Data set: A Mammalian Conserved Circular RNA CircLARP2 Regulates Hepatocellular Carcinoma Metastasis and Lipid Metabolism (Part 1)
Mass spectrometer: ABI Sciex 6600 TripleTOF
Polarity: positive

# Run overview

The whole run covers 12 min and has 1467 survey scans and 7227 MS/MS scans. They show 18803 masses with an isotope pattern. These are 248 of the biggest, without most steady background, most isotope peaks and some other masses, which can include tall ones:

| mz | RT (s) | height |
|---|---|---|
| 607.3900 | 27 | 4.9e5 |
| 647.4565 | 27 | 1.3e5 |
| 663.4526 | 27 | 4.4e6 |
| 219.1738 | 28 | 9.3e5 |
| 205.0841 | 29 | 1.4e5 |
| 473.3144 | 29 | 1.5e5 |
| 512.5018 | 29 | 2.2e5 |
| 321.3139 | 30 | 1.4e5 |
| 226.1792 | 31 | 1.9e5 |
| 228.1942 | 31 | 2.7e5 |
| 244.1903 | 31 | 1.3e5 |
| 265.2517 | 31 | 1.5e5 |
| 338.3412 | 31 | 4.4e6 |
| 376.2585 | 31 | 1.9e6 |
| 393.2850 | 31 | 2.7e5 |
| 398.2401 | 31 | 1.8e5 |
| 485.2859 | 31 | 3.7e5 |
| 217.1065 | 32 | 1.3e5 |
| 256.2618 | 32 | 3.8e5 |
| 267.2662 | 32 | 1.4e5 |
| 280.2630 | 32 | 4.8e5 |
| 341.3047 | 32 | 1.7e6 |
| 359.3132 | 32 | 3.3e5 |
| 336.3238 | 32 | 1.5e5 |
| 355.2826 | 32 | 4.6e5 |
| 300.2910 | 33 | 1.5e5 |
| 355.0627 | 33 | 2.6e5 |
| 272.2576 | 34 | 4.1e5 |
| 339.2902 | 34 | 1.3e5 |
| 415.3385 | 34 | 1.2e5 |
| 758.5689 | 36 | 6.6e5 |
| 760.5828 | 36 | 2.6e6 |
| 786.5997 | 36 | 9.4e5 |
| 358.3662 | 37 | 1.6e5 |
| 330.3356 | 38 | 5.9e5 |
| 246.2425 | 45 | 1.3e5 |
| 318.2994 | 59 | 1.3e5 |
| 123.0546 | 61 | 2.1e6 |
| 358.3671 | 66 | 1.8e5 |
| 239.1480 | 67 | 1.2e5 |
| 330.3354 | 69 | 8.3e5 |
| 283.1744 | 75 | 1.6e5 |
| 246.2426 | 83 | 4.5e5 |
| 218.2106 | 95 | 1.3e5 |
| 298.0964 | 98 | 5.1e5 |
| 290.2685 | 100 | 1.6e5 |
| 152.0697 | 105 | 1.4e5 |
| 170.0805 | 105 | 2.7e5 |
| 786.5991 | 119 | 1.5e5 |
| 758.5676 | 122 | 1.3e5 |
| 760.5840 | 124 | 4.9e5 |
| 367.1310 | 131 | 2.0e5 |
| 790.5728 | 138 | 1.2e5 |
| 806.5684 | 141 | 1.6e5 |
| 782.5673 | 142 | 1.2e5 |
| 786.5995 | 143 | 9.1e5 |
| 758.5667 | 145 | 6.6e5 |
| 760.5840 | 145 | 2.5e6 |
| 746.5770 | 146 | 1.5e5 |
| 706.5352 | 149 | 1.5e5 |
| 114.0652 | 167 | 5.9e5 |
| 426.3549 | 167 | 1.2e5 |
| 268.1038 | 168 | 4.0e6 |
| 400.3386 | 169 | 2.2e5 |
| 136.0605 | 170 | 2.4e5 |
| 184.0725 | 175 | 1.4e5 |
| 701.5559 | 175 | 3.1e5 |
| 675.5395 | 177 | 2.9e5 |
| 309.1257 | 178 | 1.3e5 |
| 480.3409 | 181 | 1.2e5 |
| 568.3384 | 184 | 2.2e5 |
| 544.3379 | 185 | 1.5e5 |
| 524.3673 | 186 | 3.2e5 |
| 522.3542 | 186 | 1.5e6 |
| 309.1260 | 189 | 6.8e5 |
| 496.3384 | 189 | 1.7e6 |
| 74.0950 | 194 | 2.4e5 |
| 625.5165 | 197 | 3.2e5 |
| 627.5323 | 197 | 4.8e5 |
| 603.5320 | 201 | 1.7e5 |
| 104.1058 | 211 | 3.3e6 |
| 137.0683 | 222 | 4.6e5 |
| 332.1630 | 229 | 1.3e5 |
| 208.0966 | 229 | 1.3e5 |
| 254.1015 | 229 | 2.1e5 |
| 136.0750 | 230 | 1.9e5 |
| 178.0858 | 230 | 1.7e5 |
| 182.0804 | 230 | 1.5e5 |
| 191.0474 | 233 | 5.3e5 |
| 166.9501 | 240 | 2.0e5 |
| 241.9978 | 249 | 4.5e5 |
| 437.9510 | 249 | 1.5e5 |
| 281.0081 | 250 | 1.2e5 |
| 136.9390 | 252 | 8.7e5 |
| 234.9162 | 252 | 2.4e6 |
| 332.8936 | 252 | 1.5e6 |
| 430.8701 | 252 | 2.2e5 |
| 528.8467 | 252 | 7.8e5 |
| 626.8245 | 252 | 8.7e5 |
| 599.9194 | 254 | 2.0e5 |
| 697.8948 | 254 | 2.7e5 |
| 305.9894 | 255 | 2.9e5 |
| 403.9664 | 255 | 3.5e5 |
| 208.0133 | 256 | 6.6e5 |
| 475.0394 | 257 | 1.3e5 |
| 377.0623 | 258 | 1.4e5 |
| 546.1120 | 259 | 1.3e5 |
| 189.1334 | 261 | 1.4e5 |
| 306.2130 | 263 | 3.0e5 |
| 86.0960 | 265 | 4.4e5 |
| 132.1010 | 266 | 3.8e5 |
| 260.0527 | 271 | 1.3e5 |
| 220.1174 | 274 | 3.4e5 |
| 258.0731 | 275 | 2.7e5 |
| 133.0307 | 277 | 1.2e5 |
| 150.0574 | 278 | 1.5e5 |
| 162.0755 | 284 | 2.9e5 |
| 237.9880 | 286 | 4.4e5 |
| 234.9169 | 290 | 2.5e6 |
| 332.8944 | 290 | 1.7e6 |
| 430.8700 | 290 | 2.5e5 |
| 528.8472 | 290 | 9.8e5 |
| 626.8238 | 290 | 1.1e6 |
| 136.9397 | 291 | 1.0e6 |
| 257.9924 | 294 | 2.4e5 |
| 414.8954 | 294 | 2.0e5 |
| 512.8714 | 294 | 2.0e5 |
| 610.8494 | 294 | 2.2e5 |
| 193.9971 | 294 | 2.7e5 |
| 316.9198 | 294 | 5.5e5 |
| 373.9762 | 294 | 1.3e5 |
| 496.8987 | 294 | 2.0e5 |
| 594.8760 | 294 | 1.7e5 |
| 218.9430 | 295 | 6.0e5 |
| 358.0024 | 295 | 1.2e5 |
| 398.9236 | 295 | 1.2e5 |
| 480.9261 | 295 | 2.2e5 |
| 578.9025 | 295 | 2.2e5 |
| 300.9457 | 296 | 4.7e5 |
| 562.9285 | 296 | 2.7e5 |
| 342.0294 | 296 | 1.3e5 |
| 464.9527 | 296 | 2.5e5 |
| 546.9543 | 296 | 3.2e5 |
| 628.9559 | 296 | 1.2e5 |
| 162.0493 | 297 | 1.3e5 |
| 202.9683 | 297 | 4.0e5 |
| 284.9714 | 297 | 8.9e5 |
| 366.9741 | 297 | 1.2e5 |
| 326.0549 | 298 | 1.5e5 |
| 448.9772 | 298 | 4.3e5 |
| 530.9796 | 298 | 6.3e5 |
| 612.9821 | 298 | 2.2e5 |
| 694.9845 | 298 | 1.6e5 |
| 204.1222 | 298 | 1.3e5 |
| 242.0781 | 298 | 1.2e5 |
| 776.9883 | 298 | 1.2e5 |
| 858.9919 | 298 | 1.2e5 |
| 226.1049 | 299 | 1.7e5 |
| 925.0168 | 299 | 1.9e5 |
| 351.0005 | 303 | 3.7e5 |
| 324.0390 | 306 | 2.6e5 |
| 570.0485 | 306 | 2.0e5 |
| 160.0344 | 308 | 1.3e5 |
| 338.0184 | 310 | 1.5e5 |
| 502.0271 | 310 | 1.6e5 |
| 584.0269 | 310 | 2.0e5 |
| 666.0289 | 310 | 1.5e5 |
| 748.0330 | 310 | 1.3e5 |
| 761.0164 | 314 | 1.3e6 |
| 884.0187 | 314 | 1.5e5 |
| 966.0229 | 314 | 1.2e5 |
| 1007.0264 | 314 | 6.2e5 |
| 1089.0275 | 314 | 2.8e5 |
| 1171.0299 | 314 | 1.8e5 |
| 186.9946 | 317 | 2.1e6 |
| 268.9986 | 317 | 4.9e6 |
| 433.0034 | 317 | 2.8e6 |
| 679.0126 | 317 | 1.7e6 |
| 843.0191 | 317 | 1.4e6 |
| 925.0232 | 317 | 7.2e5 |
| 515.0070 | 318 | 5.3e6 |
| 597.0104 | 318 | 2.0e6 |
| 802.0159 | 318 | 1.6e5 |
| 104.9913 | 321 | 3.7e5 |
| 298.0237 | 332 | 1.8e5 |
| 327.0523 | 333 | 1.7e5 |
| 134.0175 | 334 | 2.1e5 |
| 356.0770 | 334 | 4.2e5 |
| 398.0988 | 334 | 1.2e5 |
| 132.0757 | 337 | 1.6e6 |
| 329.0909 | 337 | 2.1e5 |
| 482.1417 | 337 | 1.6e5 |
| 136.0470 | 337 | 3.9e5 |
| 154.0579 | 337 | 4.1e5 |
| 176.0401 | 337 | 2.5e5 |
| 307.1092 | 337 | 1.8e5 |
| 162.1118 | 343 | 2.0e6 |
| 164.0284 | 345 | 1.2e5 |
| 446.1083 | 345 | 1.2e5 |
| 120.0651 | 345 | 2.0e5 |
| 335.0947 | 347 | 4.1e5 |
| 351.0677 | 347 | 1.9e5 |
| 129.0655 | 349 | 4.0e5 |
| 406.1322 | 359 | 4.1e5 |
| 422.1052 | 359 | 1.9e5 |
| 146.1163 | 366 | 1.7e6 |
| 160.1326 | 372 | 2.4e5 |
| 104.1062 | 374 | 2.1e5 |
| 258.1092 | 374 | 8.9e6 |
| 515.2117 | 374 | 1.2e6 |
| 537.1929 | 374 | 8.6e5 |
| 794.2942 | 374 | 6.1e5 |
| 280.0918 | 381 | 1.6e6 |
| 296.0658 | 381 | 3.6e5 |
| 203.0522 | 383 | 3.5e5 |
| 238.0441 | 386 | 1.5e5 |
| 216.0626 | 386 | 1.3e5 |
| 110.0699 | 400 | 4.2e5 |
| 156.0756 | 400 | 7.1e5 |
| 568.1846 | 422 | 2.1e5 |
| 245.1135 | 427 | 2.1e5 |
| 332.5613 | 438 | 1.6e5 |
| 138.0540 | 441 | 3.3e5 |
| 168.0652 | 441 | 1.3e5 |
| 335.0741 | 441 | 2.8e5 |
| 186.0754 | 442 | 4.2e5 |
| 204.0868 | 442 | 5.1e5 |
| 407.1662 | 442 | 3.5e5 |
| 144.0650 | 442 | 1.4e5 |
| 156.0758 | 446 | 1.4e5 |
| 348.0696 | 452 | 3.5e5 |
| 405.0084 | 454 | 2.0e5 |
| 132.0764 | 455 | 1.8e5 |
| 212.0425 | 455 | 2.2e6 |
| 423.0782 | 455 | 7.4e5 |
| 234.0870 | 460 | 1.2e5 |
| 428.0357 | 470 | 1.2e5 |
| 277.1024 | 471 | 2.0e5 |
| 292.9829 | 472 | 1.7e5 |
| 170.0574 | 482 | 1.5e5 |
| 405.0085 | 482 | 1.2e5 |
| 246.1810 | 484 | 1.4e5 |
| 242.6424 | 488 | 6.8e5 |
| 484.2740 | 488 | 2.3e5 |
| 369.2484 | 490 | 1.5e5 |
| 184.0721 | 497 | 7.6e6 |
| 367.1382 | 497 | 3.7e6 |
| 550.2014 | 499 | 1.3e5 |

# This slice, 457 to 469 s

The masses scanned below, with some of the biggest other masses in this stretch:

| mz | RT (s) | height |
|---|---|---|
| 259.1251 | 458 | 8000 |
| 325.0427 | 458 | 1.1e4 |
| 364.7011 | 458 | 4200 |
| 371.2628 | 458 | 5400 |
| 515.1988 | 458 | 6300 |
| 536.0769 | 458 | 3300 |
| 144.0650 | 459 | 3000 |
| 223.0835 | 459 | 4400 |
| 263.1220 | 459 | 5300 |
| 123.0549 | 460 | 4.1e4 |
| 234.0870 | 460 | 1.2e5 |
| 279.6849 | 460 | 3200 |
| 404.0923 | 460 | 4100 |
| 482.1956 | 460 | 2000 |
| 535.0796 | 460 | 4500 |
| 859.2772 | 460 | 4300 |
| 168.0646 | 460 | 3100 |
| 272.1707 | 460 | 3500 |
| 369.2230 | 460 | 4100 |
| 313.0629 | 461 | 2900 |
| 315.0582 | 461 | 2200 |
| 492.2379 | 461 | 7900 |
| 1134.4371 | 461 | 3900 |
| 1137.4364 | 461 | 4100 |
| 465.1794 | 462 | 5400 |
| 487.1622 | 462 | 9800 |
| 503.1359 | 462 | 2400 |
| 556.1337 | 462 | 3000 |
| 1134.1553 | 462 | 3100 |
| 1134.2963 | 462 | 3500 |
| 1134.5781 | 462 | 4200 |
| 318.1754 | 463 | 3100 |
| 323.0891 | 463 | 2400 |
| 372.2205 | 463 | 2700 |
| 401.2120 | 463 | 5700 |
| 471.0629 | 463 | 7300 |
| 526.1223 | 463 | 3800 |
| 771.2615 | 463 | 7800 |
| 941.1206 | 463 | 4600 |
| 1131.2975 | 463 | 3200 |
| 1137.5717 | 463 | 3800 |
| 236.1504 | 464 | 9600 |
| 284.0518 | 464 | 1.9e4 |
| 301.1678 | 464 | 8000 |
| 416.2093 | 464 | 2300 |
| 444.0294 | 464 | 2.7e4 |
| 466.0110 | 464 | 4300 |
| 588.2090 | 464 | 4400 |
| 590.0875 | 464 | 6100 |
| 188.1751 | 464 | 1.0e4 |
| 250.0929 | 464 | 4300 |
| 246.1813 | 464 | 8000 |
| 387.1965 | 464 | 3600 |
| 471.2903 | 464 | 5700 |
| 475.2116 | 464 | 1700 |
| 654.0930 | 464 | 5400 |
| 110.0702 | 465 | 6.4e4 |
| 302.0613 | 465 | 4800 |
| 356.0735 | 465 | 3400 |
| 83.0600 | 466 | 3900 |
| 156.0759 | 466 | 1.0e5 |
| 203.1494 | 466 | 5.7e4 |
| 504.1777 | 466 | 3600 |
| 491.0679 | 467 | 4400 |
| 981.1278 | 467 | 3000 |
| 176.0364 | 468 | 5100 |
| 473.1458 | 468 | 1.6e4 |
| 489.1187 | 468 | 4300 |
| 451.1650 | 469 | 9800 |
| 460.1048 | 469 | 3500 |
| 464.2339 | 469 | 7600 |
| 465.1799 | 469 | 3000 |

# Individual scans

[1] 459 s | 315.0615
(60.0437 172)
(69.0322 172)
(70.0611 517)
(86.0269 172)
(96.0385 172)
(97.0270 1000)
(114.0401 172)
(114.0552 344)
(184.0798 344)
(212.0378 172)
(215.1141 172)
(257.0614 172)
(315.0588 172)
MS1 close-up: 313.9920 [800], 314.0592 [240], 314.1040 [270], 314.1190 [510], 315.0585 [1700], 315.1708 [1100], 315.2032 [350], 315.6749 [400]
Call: Fragments with one fitting formula: 114.0552 C5H8NO2+, 60.0437 C2H6NO+. The spectrum may be mixed.

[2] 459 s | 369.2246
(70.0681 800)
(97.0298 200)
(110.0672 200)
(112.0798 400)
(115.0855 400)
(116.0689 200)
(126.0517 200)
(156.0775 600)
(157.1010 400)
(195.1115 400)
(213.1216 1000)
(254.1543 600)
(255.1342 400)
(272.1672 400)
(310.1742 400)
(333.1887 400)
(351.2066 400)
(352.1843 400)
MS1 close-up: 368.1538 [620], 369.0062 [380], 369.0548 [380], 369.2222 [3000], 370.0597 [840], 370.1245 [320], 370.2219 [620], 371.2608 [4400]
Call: Fragments with one fitting formula: 157.1010 C12H13+, 115.0855 C5H11N2O+.

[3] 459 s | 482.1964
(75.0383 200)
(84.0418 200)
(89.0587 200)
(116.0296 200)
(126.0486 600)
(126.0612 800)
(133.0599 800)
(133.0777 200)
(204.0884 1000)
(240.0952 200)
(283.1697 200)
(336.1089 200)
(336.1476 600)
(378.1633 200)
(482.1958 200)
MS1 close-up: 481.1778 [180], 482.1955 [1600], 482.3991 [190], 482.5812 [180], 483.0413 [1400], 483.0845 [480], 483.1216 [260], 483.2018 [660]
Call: Composition C18H32N3O12+; not identified further. A better scan would help confirm this.

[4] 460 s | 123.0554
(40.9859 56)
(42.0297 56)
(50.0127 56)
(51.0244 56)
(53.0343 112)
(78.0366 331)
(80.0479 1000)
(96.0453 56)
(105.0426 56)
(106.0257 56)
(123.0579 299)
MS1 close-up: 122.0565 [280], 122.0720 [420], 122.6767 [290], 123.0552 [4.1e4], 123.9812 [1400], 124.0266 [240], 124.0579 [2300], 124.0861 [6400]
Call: Composition C6H7N2O+; not identified further. A better scan would help confirm this. Much of the strong signal is not assigned to this ion.

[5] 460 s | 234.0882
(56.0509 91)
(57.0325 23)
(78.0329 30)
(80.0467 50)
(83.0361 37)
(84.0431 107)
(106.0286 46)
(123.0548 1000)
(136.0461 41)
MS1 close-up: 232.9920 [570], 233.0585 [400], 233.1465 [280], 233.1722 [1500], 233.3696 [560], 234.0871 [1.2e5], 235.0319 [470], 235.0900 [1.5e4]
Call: Candidate ion formulas, none certain: C11H12N3O3+ 0.31.

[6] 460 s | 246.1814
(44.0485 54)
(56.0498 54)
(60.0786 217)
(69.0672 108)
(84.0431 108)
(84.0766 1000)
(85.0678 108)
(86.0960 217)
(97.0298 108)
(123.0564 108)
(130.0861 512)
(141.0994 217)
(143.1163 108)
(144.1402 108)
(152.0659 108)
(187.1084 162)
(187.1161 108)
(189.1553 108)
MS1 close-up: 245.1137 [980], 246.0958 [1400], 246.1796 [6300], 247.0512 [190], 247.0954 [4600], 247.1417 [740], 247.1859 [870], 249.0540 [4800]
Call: Tentative composition C11H24N3O3+. A better scan would help confirm this.

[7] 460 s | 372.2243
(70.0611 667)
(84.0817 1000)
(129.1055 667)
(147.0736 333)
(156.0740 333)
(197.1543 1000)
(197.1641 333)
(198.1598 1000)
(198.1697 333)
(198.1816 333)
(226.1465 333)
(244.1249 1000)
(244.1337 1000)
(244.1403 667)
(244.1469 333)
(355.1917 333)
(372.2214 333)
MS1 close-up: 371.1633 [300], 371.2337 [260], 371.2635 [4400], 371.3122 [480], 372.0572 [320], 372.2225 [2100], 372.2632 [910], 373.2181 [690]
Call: Tentative composition C16H30N5O5+. This spectrum alone may not be enough to confirm it. (p = 0.80).
Peaks: m/z 372.2214 C16H30N5O5+ (precursor) | m/z 244.1403 C9H18N5O3+ | m/z 198.1697 C9H20N5+ | m/z 198.1598 C10H20N3O+ | m/z 197.1641 C11H21N2O+ | m/z 197.1543 C12H21O2+ | m/z 84.0817 C5H10N+
Ranked candidates for C16H29N5O5 [M+H]+: 0.16 CC(N)C(=O)NCC(=O)N1CCCC1C(=O)NC(CCCCN)C(=O)O (in silico) | 0.84 something else

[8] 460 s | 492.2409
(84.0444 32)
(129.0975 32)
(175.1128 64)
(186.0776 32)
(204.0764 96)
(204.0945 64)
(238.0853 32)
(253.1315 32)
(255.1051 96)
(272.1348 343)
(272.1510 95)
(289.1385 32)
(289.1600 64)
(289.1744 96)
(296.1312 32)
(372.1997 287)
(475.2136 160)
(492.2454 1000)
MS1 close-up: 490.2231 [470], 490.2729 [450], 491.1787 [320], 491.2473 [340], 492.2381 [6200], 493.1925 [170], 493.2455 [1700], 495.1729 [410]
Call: Neutral losses: NH3 to 475.2136, C8H13NO5 to 289.1600. Fragments with one fitting formula: 84.0444 C4H6NO+.

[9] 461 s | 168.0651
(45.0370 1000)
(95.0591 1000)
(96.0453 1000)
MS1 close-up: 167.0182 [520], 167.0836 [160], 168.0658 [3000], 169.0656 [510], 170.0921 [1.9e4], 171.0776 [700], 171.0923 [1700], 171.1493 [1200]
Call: Tentative composition C8H10NO3+. This ion alone may not settle the call.

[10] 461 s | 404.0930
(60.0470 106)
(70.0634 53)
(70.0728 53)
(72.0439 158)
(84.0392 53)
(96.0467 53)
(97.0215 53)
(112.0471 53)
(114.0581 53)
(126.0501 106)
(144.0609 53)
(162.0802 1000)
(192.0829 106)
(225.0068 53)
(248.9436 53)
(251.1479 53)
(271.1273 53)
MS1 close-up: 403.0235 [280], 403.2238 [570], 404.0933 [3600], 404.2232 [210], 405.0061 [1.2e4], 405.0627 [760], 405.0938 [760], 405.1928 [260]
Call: Ion C12H23NO12P+, likely [M+H]+ of C12H22NO12P; structure open. (p = 0.71).
Peaks: m/z 251.1479 C11H23O6+ | m/z 72.0439 C3H6NO+
Ranked candidates: 0.49 6-(alpha-glucosaminyl)-1D-myo-inositol 1,2-cyclic phosphate, NC1C(OC2C(O)C(O)C(O)C3OP(=O)(O)OC23)OC(CO)C(O)C1O as [M+H]+ | 0.09 NC1C(OC2C(O)C(O)C(O)C(O)C2OP(=O)(O)O)OC(CO)C(O)C1O as [M+H-H2O]+ | 0.42 something else

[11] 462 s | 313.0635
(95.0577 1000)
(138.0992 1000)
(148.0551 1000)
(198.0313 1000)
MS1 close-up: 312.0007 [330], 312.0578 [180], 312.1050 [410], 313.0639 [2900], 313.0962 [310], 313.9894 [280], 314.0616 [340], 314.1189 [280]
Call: Tentative composition C10H14N2NaO8+. This ion alone may not settle the call. Much of the strong signal is not assigned to this ion.

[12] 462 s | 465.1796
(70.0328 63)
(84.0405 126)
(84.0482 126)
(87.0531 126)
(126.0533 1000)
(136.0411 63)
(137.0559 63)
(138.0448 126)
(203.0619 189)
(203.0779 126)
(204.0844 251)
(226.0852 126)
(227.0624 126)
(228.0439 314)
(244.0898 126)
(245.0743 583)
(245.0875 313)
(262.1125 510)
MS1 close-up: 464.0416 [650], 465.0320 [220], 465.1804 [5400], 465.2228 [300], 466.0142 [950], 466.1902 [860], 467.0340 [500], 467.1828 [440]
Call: Tentative composition C17H29N4O11+. A better scan would help confirm this. (p = 0.79).
Peaks: m/z 227.0624 C4H11N4O7+ | m/z 226.0852 C14H12NO2+ | m/z 203.0779 C6H11N4O4+ | m/z 137.0559 C3H9N2O4+
Ranked candidates for C17H28N4O11 [M+H]+: 0.07 CC(=O)NC1C(OCCn2c(=O)n(CCO)c(=O)n(CCO)c2=O)OC(CO)C(O)C1O | 0.04 CC(=O)NC1C(NC(=O)CC(N)C(=O)NC(CCC(=O)O)C(=O)O)OC(CO)C(O)C1O (in silico) | 0.89 something else

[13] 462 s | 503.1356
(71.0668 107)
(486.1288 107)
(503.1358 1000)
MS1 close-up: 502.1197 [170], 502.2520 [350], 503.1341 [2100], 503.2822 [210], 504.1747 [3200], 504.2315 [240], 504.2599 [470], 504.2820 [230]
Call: Appears at about the same time as scan 12, and together they fit one molecule, C17H28N4O11, as [M+H]+ there and [M+K]+ here. That would make the ion C17H28KN4O11+.

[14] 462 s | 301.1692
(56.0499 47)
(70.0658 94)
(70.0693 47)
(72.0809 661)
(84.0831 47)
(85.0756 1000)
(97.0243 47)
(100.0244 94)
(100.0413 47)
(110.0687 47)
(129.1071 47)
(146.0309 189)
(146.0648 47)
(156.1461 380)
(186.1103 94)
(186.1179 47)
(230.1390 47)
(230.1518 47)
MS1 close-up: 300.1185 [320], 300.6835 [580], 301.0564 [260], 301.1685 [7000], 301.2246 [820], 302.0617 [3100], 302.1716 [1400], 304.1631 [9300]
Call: Fragments with one fitting formula: 85.0756 C4H9N2+, 72.0809 C4H10N+, 70.0658 C4H8N+.

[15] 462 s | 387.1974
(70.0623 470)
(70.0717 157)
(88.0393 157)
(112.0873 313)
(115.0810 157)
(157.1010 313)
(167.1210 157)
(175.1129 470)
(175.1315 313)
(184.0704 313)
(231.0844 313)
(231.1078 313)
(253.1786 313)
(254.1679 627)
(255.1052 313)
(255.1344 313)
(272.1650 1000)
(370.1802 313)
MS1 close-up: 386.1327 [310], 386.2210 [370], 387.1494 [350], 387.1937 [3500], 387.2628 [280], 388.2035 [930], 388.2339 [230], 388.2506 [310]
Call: Fragments with one fitting formula: 157.1010 C12H13+, 88.0393 C3H6NO2+.

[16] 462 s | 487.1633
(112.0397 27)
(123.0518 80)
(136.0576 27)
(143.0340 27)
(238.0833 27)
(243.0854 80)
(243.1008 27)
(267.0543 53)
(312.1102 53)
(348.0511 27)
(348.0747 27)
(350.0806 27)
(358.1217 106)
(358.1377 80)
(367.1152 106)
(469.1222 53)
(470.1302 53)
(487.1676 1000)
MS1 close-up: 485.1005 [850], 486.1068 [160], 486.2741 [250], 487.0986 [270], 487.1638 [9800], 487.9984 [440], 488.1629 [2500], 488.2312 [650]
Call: Comes out with scan 12, and the two masses fit one molecule, C17H28N4O11, as [M+H]+ there and [M+Na]+ here. So this ion is probably C17H28N4NaO11+.
Peaks: m/z 487.1676 C17H28N4NaO11+ (precursor) | m/z 367.1152 C16H19N2O8+ | m/z 358.1217 C12H21N3NaO8+ | m/z 348.0511 C10H15NNaO11+ | m/z 243.1008 C15H15O3+ | m/z 112.0397 C5H6NO2+

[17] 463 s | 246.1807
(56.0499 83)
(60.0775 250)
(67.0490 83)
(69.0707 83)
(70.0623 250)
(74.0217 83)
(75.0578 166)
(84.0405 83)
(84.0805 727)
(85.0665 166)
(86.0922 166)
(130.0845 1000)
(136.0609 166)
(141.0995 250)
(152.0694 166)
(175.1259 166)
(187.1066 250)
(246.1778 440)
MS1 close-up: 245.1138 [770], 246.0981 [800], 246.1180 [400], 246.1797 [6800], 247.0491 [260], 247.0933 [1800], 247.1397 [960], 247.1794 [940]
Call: Tentative composition C11H24N3O3+. A better scan would help confirm this. Much of the strong signal is not assigned to this ion.

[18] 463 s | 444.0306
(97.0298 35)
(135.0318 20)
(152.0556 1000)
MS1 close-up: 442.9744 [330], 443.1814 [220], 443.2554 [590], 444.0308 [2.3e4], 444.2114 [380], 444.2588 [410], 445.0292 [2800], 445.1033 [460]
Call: Likely Guanosine diphosphate, Nc1nc(=O)c2ncn(C3OC(COP(=O)(O)OP(=O)(O)O)C(O)C3O)c2[nH]1 (C10H15N5O11P2, [M+H]+). (p = 0.74). Likely class: Purine nucleotides.
Ranked candidates for C10H15N5O11P2 [M+H]+: 0.74 Guanosine diphosphate, Nc1nc(=O)c2ncn(C3OC(COP(=O)(O)OP(=O)(O)O)C(O)C3O)c2[nH]1 | 0.26 something else

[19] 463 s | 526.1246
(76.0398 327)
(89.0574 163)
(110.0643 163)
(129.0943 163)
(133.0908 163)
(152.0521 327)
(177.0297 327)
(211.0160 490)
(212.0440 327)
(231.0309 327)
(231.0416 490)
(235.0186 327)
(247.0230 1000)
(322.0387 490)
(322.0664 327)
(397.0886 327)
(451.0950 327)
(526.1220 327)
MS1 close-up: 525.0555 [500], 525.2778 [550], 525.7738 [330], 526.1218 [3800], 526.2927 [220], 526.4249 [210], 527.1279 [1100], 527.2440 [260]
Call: Neutral losses: C2H5NO2 to 451.0950. Fragments with one fitting formula: 76.0398 C2H6NO2+.

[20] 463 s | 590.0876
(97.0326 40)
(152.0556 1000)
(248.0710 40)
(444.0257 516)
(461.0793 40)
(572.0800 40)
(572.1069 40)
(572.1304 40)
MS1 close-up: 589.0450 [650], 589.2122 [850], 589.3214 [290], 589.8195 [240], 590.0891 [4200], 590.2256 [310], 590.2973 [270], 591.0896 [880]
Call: [M+H]+ of C16H25N5O15P2; a weak lead is GDP-L-fucose, CC1OC(OP(=O)(O)OP(=O)(O)OCC2OC(n3cnc4c(=O)[nH]c(N)nc43)C(O)C2O)C(O)C(O)C1O or something close to it. (p = 0.60)

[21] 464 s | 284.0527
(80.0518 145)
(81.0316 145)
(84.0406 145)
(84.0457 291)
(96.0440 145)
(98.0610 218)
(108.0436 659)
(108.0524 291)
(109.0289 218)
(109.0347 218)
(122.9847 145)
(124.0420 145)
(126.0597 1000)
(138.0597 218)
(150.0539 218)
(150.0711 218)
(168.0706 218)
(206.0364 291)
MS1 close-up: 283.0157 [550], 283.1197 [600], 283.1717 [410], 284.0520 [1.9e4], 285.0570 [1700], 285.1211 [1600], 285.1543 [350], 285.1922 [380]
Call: Composition C8H15NO8P+; not identified further. (p = 0.95).
Peaks: m/z 150.0539 C8H8NO2+ | m/z 122.9847 C2H4O4P+ | m/z 109.0289 C6H5O2+ | m/z 108.0436 C6H6NO+ | m/z 98.0610 C5H8NO+ | m/z 96.0440 C5H6NO+
Ranked candidates for C8H16NO9P [M+H-H2O]+: 0.28 N-Acetyl-D-Glucosamine 6-Phosphate, CC(=O)NC1C(O)OC(COP(=O)(O)O)C(O)C1O | 0.09 N-Acetyl-glucosamine 1-phosphate, CC(=O)NC1C(OP(=O)(O)O)OC(CO)C(O)C1O | 0.63 something else

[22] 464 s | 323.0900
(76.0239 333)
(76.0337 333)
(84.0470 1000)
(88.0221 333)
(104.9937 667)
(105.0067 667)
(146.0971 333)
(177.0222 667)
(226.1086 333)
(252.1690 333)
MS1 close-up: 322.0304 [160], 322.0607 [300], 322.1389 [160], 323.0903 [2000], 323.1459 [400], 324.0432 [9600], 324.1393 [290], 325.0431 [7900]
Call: Ion C11H19N2O7S+, likely [M+H]+ of C11H18N2O7S; structure open. (p = 0.93). Likely class: Carboxylic acids and derivatives. A better scan would help confirm this.
Peaks: m/z 226.1086 C11H16NO4+ | m/z 177.0222 C6H9O4S+ | m/z 146.0971 C10H12N+ | m/z 88.0221 C3H6NS+
Ranked candidates for C11H18N2O7S [M+H]+: 0.19 NC(CCC(=O)NC(CSCCC(=O)O)C(=O)O)C(=O)O (in silico) | 0.81 something else

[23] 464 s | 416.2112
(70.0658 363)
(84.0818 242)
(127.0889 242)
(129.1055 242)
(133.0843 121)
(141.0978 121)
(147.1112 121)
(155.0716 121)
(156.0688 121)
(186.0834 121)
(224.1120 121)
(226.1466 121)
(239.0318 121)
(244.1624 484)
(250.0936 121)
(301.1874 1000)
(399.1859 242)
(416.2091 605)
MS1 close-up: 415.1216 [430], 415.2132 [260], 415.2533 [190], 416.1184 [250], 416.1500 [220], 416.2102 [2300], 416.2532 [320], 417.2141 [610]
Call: Neutral losses: NH3 to 399.1859. Fragments with one fitting formula: 147.1112 C6H15N2O2+, 84.0818 C5H10N+, 70.0658 C4H8N+. Often a marker: 84.0818 (lysine or pipecolate immonium), 70.0658 (proline immonium); isomers are possible.

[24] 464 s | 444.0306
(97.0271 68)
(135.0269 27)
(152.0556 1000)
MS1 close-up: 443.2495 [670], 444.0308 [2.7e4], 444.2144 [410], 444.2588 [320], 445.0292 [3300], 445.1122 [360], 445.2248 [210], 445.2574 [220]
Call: Likely Guanosine diphosphate, Nc1nc(=O)c2ncn(C3OC(COP(=O)(O)OP(=O)(O)O)C(O)C3O)c2[nH]1 (C10H15N5O11P2, [M+H]+). (p = 0.74). Likely class: Purine nucleotides.
Ranked candidates for C10H15N5O11P2 [M+H]+: 0.74 Guanosine diphosphate, Nc1nc(=O)c2ncn(C3OC(COP(=O)(O)OP(=O)(O)O)C(O)C3O)c2[nH]1 | 0.26 something else

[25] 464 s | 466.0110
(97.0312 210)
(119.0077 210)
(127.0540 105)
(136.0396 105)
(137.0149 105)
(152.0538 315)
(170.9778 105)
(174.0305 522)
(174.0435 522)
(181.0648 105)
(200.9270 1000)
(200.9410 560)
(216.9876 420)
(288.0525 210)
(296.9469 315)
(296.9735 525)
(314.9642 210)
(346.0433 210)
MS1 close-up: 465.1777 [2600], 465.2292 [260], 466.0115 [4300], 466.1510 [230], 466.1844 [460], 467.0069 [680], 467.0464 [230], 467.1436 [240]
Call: Elutes with scan 18, and together they fit one molecule, C10H15N5O11P2, as [M+H]+ there and [M+Na]+ here. So this ion is probably C10H15N5NaO11P2+.

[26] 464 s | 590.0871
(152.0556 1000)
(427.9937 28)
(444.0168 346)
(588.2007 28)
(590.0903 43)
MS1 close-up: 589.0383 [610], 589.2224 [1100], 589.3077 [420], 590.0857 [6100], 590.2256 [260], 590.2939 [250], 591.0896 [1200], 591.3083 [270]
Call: [M+H]+ of C16H25N5O15P2; a weak lead is GDP-L-fucose, CC1OC(OP(=O)(O)OP(=O)(O)OCC2OC(n3cnc4c(=O)[nH]c(N)nc43)C(O)C2O)C(O)C(O)C1O or something close to it. (p = 0.59)

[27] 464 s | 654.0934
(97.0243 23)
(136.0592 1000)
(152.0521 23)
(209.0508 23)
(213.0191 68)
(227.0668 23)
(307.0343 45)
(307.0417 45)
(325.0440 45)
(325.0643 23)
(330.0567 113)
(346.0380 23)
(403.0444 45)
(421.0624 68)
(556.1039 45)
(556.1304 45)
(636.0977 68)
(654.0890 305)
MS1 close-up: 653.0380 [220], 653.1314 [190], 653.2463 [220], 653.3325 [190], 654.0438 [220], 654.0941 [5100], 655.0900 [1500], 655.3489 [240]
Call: Ion C19H26N7O15P2+, likely [M+H]+ of C19H25N7O15P2; structure open. (p = 0.73).
Peaks: m/z 654.0890 C19H26N7O15P2+ (precursor) | m/z 136.0592 C4H10NO4+
Ranked candidates for C19H25N7O15P2 [M+H]+: 0.08 Nc1ncnc2c1ncn2C1OC(COP(=O)(O)O)C(OP(=O)(O)OCC2OC(n3ccc(=O)[nH]c3=O)C(O)C2O)C1O | 0.08 Nc1ncnc2c1ncn2C1OC(CO)C(OP(=O)(O)OCC2OC(n3ccc(=O)[nH]c3=O)C(O)C2OP(=O)(O)O)C1O | 0.84 something else

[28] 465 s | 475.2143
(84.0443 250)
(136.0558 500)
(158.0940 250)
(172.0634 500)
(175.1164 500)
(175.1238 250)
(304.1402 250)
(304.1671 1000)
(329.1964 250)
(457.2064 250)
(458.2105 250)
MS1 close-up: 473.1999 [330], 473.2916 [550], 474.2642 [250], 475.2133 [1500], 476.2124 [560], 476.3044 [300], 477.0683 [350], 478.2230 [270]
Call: Neutral losses: H2O to 457.2064. Fragments with one fitting formula: 84.0443 C4H6NO+. Often a marker: 84.0443 (glutamate or glutamine fragment); isomers are possible.

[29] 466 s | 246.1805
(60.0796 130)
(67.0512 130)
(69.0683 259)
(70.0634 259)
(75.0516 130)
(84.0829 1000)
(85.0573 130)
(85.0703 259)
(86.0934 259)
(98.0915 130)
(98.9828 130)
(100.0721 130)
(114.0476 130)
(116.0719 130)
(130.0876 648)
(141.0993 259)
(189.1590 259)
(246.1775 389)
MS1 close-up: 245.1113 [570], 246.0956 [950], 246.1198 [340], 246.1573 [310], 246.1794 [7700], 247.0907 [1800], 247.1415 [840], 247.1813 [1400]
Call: Composition C11H24N3O3+; not identified further. A better scan would help confirm this. Much of the strong signal is not assigned to this ion.

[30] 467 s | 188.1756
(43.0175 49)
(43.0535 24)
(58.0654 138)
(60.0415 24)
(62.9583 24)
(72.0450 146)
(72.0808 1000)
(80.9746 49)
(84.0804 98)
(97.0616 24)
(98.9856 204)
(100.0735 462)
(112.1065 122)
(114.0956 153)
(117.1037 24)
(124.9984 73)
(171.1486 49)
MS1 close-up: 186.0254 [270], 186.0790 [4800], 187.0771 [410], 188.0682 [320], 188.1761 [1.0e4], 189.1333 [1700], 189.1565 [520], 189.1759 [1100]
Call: Tentative composition C9H22N3O+. This spectrum alone may not be enough to confirm it. (p = 0.62).
Peaks: m/z 171.1486 C9H19N2O+ | m/z 84.0804 C5H10N+ | m/z 72.0808 C4H10N+ | m/z 72.0450 C3H6NO+ | m/z 58.0654 C3H8N+ | m/z 43.0175 C2H3O+
Ranked candidates for C9H21N3O [M+H]+: 0.21 N1-Acetylspermidine, CC(=O)NCCCNCCCCN | 0.79 something else

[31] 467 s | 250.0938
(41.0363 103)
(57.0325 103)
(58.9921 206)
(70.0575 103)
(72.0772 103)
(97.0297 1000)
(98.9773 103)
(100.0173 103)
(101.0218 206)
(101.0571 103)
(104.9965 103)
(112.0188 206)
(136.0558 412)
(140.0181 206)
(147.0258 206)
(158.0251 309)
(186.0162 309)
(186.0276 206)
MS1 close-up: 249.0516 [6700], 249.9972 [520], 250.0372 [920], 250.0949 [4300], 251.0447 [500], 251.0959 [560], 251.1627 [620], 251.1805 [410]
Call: Composition C10H12N5O3+; not identified further. Possibly formed in the source.

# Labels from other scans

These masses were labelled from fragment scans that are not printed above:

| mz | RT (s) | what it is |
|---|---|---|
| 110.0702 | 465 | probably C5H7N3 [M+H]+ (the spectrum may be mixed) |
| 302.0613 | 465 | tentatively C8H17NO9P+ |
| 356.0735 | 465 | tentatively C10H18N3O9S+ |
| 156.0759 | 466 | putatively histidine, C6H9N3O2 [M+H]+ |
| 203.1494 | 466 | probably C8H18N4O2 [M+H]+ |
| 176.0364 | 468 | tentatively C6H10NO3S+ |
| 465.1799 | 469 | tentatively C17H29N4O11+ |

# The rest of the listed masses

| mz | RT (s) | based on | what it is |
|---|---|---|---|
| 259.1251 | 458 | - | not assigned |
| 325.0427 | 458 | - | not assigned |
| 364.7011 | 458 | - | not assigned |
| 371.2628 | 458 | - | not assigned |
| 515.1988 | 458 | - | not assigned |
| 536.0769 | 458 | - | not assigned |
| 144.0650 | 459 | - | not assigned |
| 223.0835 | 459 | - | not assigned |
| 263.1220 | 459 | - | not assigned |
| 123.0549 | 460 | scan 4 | probably C6H7N2O+ (the spectrum may be mixed) |
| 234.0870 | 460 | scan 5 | not assigned |
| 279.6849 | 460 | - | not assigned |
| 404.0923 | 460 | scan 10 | probably C12H22NO12P [M+H]+ |
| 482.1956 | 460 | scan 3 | probably C18H32N3O12+ |
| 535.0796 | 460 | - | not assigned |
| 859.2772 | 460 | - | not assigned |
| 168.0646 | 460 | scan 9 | tentatively C8H10NO3+ |
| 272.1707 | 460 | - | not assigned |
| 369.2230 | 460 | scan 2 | not assigned |
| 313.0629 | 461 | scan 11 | tentatively C10H14N2NaO8+ (the spectrum may be mixed) |
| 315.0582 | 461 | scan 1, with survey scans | probably an isotope peak of 313.0629 |
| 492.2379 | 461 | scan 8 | not assigned |
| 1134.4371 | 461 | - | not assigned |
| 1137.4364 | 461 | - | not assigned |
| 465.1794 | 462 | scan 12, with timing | probably [M+H]+ of the molecule that gives 487.1622 (tentatively C17H28N4O11) |
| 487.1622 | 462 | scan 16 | tentatively C17H28N4NaO11+, which with 465.1794 and 503.1359 fits [M+Na]+ of C17H28N4O11 |
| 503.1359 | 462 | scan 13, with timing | probably [M+K]+ of the molecule that gives 487.1622 (tentatively C17H28N4O11) |
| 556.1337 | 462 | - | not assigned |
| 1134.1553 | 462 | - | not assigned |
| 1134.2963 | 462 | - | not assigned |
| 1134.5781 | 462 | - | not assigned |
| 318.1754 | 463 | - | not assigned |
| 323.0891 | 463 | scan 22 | probably C11H18N2O7S [M+H]+ |
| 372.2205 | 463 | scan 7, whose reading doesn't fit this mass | not assigned |
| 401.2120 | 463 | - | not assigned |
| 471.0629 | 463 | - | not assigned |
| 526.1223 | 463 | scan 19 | not assigned |
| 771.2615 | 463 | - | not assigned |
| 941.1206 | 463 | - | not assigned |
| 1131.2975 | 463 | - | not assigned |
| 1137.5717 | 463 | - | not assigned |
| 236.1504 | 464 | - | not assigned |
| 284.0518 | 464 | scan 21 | C8H15NO8P+ |
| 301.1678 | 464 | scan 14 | not assigned |
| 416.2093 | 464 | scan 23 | not assigned |
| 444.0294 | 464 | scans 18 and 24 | likely Guanosine diphosphate, C10H15N5O11P2 [M+H]+ |
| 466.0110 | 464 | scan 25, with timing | probably [M+Na]+ of the molecule that gives 444.0294 (likely Guanosine diphosphate) |
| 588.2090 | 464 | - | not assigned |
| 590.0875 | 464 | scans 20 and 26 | tentatively GDP-L-fucose or an isomer, C16H25N5O15P2 [M+H]+ |
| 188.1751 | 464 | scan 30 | tentatively C9H22N3O+ |
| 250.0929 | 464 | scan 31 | probably C10H12N5O3+ |
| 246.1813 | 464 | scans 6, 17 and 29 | tentatively C11H24N3O3+ |
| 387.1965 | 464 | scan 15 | not assigned |
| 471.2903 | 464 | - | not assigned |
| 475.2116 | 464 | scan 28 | not assigned |
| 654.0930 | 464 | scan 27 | probably C19H25N7O15P2 [M+H]+ |
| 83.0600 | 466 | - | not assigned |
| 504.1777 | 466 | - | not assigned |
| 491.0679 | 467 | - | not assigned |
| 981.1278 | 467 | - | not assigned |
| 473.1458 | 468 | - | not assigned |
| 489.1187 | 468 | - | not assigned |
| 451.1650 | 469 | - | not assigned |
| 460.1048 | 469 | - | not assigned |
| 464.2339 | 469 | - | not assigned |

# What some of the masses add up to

- At 462 s, 3 masses probably come from one molecule, C17H28N4O11: 487.1622 [M+Na]+, 465.1794 [M+H]+ and 503.1359 [M+K]+.
- At 464 s, 2 masses probably come from one molecule, likely Guanosine diphosphate (C10H15N5O11P2): 444.0294 [M+H]+ and 466.0110 [M+Na]+.